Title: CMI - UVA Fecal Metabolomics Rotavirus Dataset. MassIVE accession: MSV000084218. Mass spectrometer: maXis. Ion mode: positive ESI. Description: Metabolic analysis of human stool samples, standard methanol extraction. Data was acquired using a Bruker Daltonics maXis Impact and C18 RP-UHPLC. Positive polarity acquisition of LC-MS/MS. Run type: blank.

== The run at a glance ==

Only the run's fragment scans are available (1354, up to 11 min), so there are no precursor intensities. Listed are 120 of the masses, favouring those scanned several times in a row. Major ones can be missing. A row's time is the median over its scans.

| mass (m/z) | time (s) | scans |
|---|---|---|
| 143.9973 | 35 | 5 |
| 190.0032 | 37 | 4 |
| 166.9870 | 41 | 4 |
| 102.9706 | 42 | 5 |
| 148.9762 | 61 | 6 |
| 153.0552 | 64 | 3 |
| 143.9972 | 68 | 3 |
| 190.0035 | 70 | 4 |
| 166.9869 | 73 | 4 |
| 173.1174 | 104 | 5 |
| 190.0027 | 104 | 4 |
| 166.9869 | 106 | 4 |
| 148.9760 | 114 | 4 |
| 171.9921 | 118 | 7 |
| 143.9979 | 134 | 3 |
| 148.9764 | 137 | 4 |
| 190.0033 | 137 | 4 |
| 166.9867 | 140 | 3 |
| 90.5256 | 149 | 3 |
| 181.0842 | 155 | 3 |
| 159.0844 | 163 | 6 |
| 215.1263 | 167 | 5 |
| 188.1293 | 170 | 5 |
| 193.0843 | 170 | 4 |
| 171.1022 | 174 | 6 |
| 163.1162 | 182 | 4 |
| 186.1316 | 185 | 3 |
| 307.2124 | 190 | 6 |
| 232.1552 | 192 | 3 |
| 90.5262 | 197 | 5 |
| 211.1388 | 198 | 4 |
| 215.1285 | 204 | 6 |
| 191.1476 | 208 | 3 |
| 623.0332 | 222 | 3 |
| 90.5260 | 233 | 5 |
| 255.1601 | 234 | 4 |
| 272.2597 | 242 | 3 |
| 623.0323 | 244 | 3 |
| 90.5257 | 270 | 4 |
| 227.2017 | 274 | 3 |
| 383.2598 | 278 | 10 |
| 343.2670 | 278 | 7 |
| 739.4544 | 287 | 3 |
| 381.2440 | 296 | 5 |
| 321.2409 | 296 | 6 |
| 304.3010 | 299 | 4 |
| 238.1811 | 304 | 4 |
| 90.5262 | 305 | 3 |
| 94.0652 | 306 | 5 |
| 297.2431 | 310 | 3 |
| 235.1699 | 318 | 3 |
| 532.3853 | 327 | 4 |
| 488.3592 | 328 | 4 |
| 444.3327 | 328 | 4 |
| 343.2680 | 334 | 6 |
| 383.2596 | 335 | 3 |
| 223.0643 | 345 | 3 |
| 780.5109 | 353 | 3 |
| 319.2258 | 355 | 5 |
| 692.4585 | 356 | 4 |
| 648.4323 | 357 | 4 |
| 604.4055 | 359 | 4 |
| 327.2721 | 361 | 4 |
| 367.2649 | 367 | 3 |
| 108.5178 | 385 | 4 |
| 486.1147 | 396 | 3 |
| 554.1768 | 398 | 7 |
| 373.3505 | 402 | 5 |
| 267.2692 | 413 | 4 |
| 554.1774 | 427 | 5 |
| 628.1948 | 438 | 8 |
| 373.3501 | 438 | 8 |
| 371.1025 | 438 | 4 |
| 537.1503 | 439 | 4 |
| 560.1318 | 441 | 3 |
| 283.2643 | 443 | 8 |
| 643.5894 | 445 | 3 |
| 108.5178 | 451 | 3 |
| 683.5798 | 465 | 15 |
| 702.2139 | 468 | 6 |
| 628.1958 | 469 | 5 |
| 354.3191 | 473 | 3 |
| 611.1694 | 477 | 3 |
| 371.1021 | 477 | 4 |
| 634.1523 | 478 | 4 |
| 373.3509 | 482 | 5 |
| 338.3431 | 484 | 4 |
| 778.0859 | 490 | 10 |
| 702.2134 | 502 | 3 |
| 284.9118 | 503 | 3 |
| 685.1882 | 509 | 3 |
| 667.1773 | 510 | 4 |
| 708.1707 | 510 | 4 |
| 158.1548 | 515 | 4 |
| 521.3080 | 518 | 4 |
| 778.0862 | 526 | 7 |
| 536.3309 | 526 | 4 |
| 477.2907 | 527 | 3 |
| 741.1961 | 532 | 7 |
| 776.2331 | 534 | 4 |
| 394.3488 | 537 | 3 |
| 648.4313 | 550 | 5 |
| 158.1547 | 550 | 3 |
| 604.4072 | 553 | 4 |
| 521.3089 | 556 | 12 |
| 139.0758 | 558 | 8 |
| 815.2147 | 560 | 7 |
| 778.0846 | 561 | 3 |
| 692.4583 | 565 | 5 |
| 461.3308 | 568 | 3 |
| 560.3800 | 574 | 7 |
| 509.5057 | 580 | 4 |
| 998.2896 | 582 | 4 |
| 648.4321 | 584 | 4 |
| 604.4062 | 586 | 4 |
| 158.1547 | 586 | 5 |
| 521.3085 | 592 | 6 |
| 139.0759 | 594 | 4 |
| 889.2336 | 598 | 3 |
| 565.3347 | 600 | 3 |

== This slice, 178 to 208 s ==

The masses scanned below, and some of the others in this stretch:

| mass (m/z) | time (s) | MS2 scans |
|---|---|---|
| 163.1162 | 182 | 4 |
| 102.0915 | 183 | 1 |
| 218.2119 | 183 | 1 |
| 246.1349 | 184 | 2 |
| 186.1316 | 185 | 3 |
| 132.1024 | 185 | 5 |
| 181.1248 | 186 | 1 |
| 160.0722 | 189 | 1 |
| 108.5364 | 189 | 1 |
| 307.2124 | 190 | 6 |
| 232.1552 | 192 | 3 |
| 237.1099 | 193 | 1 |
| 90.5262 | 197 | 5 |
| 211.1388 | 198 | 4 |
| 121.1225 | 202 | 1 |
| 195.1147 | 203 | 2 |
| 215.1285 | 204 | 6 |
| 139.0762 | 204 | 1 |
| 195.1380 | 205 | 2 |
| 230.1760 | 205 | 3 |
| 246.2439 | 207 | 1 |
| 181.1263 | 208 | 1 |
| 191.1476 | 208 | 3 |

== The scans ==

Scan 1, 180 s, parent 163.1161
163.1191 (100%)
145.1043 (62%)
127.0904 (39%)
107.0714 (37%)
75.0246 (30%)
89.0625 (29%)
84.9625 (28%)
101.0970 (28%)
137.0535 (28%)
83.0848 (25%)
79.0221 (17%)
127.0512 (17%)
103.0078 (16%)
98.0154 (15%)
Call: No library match. No formula scored well. Precursor loses H2O to 145.1043. Low-mass fragments fit 101.0970 C6H13O+.

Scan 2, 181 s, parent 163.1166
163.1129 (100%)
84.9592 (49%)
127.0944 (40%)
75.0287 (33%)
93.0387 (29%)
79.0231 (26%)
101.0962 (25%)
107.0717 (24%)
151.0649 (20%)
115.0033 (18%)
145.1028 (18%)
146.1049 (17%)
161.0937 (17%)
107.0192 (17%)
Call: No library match. No formula scored well. Precursor loses 2 H2O to 127.0944.

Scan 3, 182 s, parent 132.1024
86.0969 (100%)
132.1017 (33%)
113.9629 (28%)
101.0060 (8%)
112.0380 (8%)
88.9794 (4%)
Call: C6H14NO2+; most likely C6H13NO2 as [M+H]+. No structure assigned. Likely class: Carboxylic acids and derivatives.
Peak assignments: 86.0969 C5H12N+; 132.1017 precursor
Structure candidates for C6H13NO2 [M+H]+, most likely first: Isoleucine, CCC(C)C(N)C(=O)O (0.15); Leucine, CC(C)CC(N)C(=O)O (0.05); something else (0.80)

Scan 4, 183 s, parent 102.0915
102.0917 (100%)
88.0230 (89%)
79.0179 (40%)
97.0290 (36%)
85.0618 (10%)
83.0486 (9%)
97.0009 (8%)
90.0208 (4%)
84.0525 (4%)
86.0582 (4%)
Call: Tentative composition C5H12NO+. This spectrum alone may not be enough to confirm it. Some main peaks are unassigned, so the spectrum may be mixed.

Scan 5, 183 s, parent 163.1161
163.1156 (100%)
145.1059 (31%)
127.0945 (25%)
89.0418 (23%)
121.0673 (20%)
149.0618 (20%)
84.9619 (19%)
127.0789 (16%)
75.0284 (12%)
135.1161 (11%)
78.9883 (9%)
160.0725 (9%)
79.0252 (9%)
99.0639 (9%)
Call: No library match. No formula scored well. Precursor loses H2O to 145.1059, 2 H2O to 127.0945.

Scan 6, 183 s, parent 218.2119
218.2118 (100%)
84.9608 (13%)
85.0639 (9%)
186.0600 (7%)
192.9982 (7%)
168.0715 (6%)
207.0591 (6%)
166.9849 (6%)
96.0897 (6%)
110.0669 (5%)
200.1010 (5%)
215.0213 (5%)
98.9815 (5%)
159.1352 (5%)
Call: Tentative composition C12H28NO2+. This spectrum alone may not be enough to confirm it.

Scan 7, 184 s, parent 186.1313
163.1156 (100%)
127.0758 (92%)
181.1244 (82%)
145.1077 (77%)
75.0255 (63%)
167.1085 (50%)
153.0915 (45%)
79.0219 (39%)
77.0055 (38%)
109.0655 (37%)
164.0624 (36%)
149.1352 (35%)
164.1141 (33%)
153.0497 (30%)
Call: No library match. No formula scored well.

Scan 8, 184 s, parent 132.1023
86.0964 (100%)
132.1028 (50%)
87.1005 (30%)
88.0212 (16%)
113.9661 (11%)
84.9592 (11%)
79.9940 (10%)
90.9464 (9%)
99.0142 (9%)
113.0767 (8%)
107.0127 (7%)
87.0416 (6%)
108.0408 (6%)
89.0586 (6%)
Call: C6H14NO2+; most likely C6H13NO2 as [M+H]+. No structure assigned. Likely class: Carboxylic acids and derivatives. This scan alone may not settle the call.
Peak assignments: 86.0964 C5H12N+; 132.1028 precursor
Structure candidates for C6H13NO2 [M+H]+, most likely first: 2-(propylamino)propanoic acid, CCCNC(C)C(=O)O (0.09); Leucine, CC(C)CC(N)C(=O)O (0.08); something else (0.83)

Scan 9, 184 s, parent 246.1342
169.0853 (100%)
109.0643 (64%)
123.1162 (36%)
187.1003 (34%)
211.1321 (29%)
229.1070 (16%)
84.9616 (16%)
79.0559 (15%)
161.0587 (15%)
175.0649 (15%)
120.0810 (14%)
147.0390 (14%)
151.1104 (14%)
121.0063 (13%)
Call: Tentative composition C11H20NO5+.

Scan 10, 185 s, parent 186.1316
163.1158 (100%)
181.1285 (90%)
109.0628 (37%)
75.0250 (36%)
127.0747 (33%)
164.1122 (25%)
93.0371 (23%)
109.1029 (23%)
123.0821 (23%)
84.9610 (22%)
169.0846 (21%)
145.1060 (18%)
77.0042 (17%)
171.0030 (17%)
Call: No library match. No formula scored well.

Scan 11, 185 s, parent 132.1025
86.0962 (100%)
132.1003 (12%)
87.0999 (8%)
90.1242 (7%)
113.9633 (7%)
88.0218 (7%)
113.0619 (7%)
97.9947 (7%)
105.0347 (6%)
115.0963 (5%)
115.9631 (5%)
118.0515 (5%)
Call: C6H14NO2+; most likely C6H13NO2 as [M+H]+. No structure assigned. Likely class: Carboxylic acids and derivatives. This scan alone may not settle the call.
Peak assignments: 86.0962 C5H12N+
Structure candidates for C6H13NO2 [M+H]+, most likely first: 2-(propylamino)propanoic acid, CCCNC(C)C(=O)O (0.09); Leucine, CC(C)CC(N)C(=O)O (0.08); something else (0.83)

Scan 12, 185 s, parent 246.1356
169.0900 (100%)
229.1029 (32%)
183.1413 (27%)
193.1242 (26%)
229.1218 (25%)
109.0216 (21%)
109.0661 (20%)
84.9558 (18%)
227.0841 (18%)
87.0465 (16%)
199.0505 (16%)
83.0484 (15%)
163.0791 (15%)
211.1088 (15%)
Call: Tentative composition C11H20NO5+. This scan alone may not settle the call. Some main peaks are unassigned, so the spectrum may be mixed.

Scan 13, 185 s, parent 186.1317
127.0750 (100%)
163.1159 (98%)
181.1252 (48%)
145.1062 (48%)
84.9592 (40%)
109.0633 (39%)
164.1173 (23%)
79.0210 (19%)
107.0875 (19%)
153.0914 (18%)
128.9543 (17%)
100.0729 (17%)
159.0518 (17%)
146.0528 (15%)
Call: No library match. No formula scored well.

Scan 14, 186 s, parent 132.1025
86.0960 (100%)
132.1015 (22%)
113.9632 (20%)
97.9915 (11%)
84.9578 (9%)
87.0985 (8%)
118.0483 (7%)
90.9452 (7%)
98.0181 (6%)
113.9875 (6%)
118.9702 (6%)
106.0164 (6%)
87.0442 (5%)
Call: C6H14NO2+; most likely C6H13NO2 as [M+H]+. No structure assigned. Likely class: Carboxylic acids and derivatives. This scan alone may not settle the call.
Peak assignments: 86.0960 C5H12N+; 87.0442 C4H7O2+; 132.1015 precursor
Structure candidates for C6H13NO2 [M+H]+, most likely first: Leucine, CC(C)CC(N)C(=O)O (0.07); Isoleucine, CCC(C)C(N)C(=O)O (0.04); 3-aminopentan-3-yl formate, CCC(N)(CC)OC=O (0.03); something else (0.86)

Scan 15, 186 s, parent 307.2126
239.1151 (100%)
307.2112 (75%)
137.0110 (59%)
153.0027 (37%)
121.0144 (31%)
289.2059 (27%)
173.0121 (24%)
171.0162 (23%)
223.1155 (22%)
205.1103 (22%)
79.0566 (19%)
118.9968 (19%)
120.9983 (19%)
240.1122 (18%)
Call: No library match. No formula scored well.

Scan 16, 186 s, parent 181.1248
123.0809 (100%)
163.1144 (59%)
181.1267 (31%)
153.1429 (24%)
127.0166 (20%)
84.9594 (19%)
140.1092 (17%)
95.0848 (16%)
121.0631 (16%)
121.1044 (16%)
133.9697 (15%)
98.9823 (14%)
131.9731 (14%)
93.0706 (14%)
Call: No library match. No formula scored well. Precursor loses H2O to 163.1144, C2H4O2 to 121.1044. Low-mass fragments fit 123.0809 C8H11O+, 93.0706 C7H9+.

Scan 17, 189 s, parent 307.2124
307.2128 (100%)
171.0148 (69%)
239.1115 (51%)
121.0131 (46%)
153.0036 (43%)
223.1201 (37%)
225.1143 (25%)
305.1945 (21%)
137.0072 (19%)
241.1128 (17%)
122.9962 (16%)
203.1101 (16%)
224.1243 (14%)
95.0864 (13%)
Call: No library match. No formula scored well. Low-mass fragments fit 95.0864 C7H11+.

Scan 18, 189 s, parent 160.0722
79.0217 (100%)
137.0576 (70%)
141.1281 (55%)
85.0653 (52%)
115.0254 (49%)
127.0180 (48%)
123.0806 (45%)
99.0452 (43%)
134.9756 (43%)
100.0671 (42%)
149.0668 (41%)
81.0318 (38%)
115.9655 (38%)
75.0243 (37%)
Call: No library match. No formula scored well. Low-mass fragments fit 99.0452 C5H7O2+, 85.0653 C5H9O+.

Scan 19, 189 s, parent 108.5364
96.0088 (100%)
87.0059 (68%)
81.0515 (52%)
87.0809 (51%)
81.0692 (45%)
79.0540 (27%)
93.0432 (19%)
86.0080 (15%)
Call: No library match. No formula scored well.

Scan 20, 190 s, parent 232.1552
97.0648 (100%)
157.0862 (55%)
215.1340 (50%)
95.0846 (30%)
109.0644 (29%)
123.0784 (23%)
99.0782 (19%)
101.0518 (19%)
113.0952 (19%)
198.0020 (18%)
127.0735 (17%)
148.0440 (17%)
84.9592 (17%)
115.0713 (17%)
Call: Ion formula C11H22NO4+; adduct and structure open. Some main peaks are unassigned, so the spectrum may be mixed.

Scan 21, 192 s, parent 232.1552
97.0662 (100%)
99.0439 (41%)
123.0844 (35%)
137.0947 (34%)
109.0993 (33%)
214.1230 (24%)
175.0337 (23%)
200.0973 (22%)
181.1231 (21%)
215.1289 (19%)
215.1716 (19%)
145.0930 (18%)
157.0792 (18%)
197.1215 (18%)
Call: Tentative composition C11H22NO4+. Some main peaks are unassigned, so the spectrum may be mixed.

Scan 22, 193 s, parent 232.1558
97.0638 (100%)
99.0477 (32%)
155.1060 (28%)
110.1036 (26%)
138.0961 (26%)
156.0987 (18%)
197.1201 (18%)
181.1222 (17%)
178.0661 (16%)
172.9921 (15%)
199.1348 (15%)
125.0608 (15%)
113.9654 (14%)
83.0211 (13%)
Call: Tentative composition C11H22NO4+. This scan alone may not settle the call.

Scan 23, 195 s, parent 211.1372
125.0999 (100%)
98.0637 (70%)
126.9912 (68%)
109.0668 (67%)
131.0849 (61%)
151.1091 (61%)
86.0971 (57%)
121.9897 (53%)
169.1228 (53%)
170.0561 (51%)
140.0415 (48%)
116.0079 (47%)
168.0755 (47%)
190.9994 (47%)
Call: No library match. No formula scored well.

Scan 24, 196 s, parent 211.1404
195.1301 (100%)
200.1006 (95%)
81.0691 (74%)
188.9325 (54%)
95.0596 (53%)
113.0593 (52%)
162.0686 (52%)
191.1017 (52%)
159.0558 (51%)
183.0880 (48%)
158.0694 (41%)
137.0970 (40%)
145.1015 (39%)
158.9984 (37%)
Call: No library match. No formula scored well.

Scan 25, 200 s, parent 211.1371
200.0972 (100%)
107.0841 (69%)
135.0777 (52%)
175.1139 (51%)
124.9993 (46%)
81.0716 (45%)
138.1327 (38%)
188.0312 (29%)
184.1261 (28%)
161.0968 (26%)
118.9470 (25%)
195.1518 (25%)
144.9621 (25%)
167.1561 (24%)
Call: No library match. No formula scored well. Precursor loses HCN to 184.1261.

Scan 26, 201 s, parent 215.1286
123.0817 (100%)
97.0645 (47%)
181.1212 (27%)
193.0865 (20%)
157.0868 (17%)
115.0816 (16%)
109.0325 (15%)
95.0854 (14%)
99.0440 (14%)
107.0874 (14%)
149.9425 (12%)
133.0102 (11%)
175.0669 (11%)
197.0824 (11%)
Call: Tentative composition C11H19O4+.
Peak assignments: 95.0854 C7H11+; 97.0645 C6H9O+; 99.0440 C5H7O2+; 123.0817 C8H11O+; 157.0868 C8H13O3+

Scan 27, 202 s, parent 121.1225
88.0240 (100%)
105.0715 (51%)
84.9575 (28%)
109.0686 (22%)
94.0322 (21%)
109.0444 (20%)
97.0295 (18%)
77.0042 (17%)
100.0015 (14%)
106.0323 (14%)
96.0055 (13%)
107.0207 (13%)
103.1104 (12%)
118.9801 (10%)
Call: Tentative composition C6H17O2+. This ion alone may not settle the call. Some main peaks are unassigned, so the spectrum may be mixed.

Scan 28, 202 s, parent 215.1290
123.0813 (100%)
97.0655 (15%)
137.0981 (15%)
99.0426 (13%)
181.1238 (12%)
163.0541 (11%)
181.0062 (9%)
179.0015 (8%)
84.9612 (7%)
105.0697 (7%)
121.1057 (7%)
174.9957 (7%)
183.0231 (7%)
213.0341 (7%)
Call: Tentative composition C11H19O4+.
Peak assignments: 97.0655 C6H9O+; 105.0697 C8H9+; 123.0813 C8H11O+

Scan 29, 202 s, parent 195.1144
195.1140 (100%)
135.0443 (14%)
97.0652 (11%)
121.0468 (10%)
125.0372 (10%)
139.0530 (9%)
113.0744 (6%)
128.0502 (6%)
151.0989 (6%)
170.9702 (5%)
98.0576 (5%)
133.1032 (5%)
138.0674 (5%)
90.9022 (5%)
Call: Tentative composition C10H15N2O2+. This spectrum alone may not be enough to confirm it.

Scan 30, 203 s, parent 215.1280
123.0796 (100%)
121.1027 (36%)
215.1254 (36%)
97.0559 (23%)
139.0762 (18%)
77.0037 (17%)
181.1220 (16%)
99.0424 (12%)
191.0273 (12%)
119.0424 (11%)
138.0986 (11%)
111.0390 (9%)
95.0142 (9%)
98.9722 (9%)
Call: Tentative composition C11H19O4+. This scan alone may not settle the call.

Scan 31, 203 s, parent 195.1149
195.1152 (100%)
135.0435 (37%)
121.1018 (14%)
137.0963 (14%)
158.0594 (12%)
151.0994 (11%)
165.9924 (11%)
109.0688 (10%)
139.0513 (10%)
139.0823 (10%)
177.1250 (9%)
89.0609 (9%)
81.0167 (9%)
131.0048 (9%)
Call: Tentative composition C8H20O3P+. This spectrum alone may not be enough to confirm it.

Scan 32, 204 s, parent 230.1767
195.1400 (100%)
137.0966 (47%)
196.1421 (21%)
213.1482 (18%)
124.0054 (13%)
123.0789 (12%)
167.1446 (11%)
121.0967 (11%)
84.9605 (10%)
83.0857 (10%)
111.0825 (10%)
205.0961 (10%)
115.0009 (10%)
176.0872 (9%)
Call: Tentative composition C12H24NO3+.

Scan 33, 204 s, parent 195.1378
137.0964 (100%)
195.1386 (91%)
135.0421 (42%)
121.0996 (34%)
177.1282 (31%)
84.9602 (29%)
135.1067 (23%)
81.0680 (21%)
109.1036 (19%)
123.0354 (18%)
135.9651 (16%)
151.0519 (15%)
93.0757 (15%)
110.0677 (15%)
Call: Tentative composition C12H19O2+.

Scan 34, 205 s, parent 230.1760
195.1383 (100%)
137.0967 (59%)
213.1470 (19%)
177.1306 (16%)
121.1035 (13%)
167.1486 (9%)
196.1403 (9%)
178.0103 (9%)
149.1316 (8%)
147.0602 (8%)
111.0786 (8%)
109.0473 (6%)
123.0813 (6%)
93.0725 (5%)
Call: Ion formula C12H24NO3+; adduct and structure open. This scan alone may not settle the call.
Peak assignments: 123.0813 C8H11O+; 137.0967 C9H13O+; 195.1383 C12H19O2+

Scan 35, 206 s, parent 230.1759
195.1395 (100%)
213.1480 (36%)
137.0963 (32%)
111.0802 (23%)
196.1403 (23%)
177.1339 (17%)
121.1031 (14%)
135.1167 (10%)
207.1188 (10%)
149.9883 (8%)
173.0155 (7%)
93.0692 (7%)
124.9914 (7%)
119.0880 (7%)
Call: Ion formula C12H24NO3+; adduct and structure open.
Peak assignments: 93.0692 C7H9+; 111.0802 C7H11O+; 135.1167 C10H15+; 137.0963 C9H13O+; 195.1395 C12H19O2+; 213.1480 C12H21O3+

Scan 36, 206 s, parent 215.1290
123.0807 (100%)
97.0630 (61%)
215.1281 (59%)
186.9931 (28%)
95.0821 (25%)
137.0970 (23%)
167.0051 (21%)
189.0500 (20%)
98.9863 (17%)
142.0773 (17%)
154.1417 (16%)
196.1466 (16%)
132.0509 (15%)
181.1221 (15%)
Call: Tentative composition C11H19O4+. This scan alone may not settle the call. Some main peaks are unassigned, so the spectrum may be mixed.

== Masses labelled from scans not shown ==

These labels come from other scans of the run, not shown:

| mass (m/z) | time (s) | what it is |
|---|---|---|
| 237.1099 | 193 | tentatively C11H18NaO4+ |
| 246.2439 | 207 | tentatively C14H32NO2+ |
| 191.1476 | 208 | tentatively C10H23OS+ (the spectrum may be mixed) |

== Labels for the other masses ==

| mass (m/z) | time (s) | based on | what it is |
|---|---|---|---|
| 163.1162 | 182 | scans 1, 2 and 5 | unlabelled |
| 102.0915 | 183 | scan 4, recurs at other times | tentatively C5H12NO+ (the spectrum may be mixed) (perhaps background, or a peak's tail) |
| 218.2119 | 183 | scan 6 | tentatively C12H28NO2+ |
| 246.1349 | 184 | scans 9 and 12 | tentatively C11H20NO5+ |
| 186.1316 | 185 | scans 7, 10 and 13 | unlabelled |
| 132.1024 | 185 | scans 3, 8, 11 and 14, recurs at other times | probably C6H13NO2 [M+H]+ (perhaps background, or a peak's tail) |
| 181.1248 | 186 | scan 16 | unlabelled |
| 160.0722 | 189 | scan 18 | unlabelled |
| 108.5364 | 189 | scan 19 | unlabelled |
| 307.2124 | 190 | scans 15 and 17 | unlabelled |
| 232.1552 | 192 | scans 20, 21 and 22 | probably C11H22NO4+ (the spectrum may be mixed) |
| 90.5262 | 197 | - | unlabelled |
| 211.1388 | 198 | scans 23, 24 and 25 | unlabelled |
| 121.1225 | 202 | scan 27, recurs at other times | tentatively C6H17O2+ (the spectrum may be mixed) (perhaps background, or a peak's tail) |
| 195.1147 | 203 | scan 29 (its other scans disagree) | tentatively C10H15N2O2+ |
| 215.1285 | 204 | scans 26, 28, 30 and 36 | tentatively C11H19O4+ |
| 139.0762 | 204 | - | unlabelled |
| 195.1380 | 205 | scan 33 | tentatively C12H19O2+ |
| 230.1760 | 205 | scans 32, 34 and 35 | tentatively C12H24NO3+ |
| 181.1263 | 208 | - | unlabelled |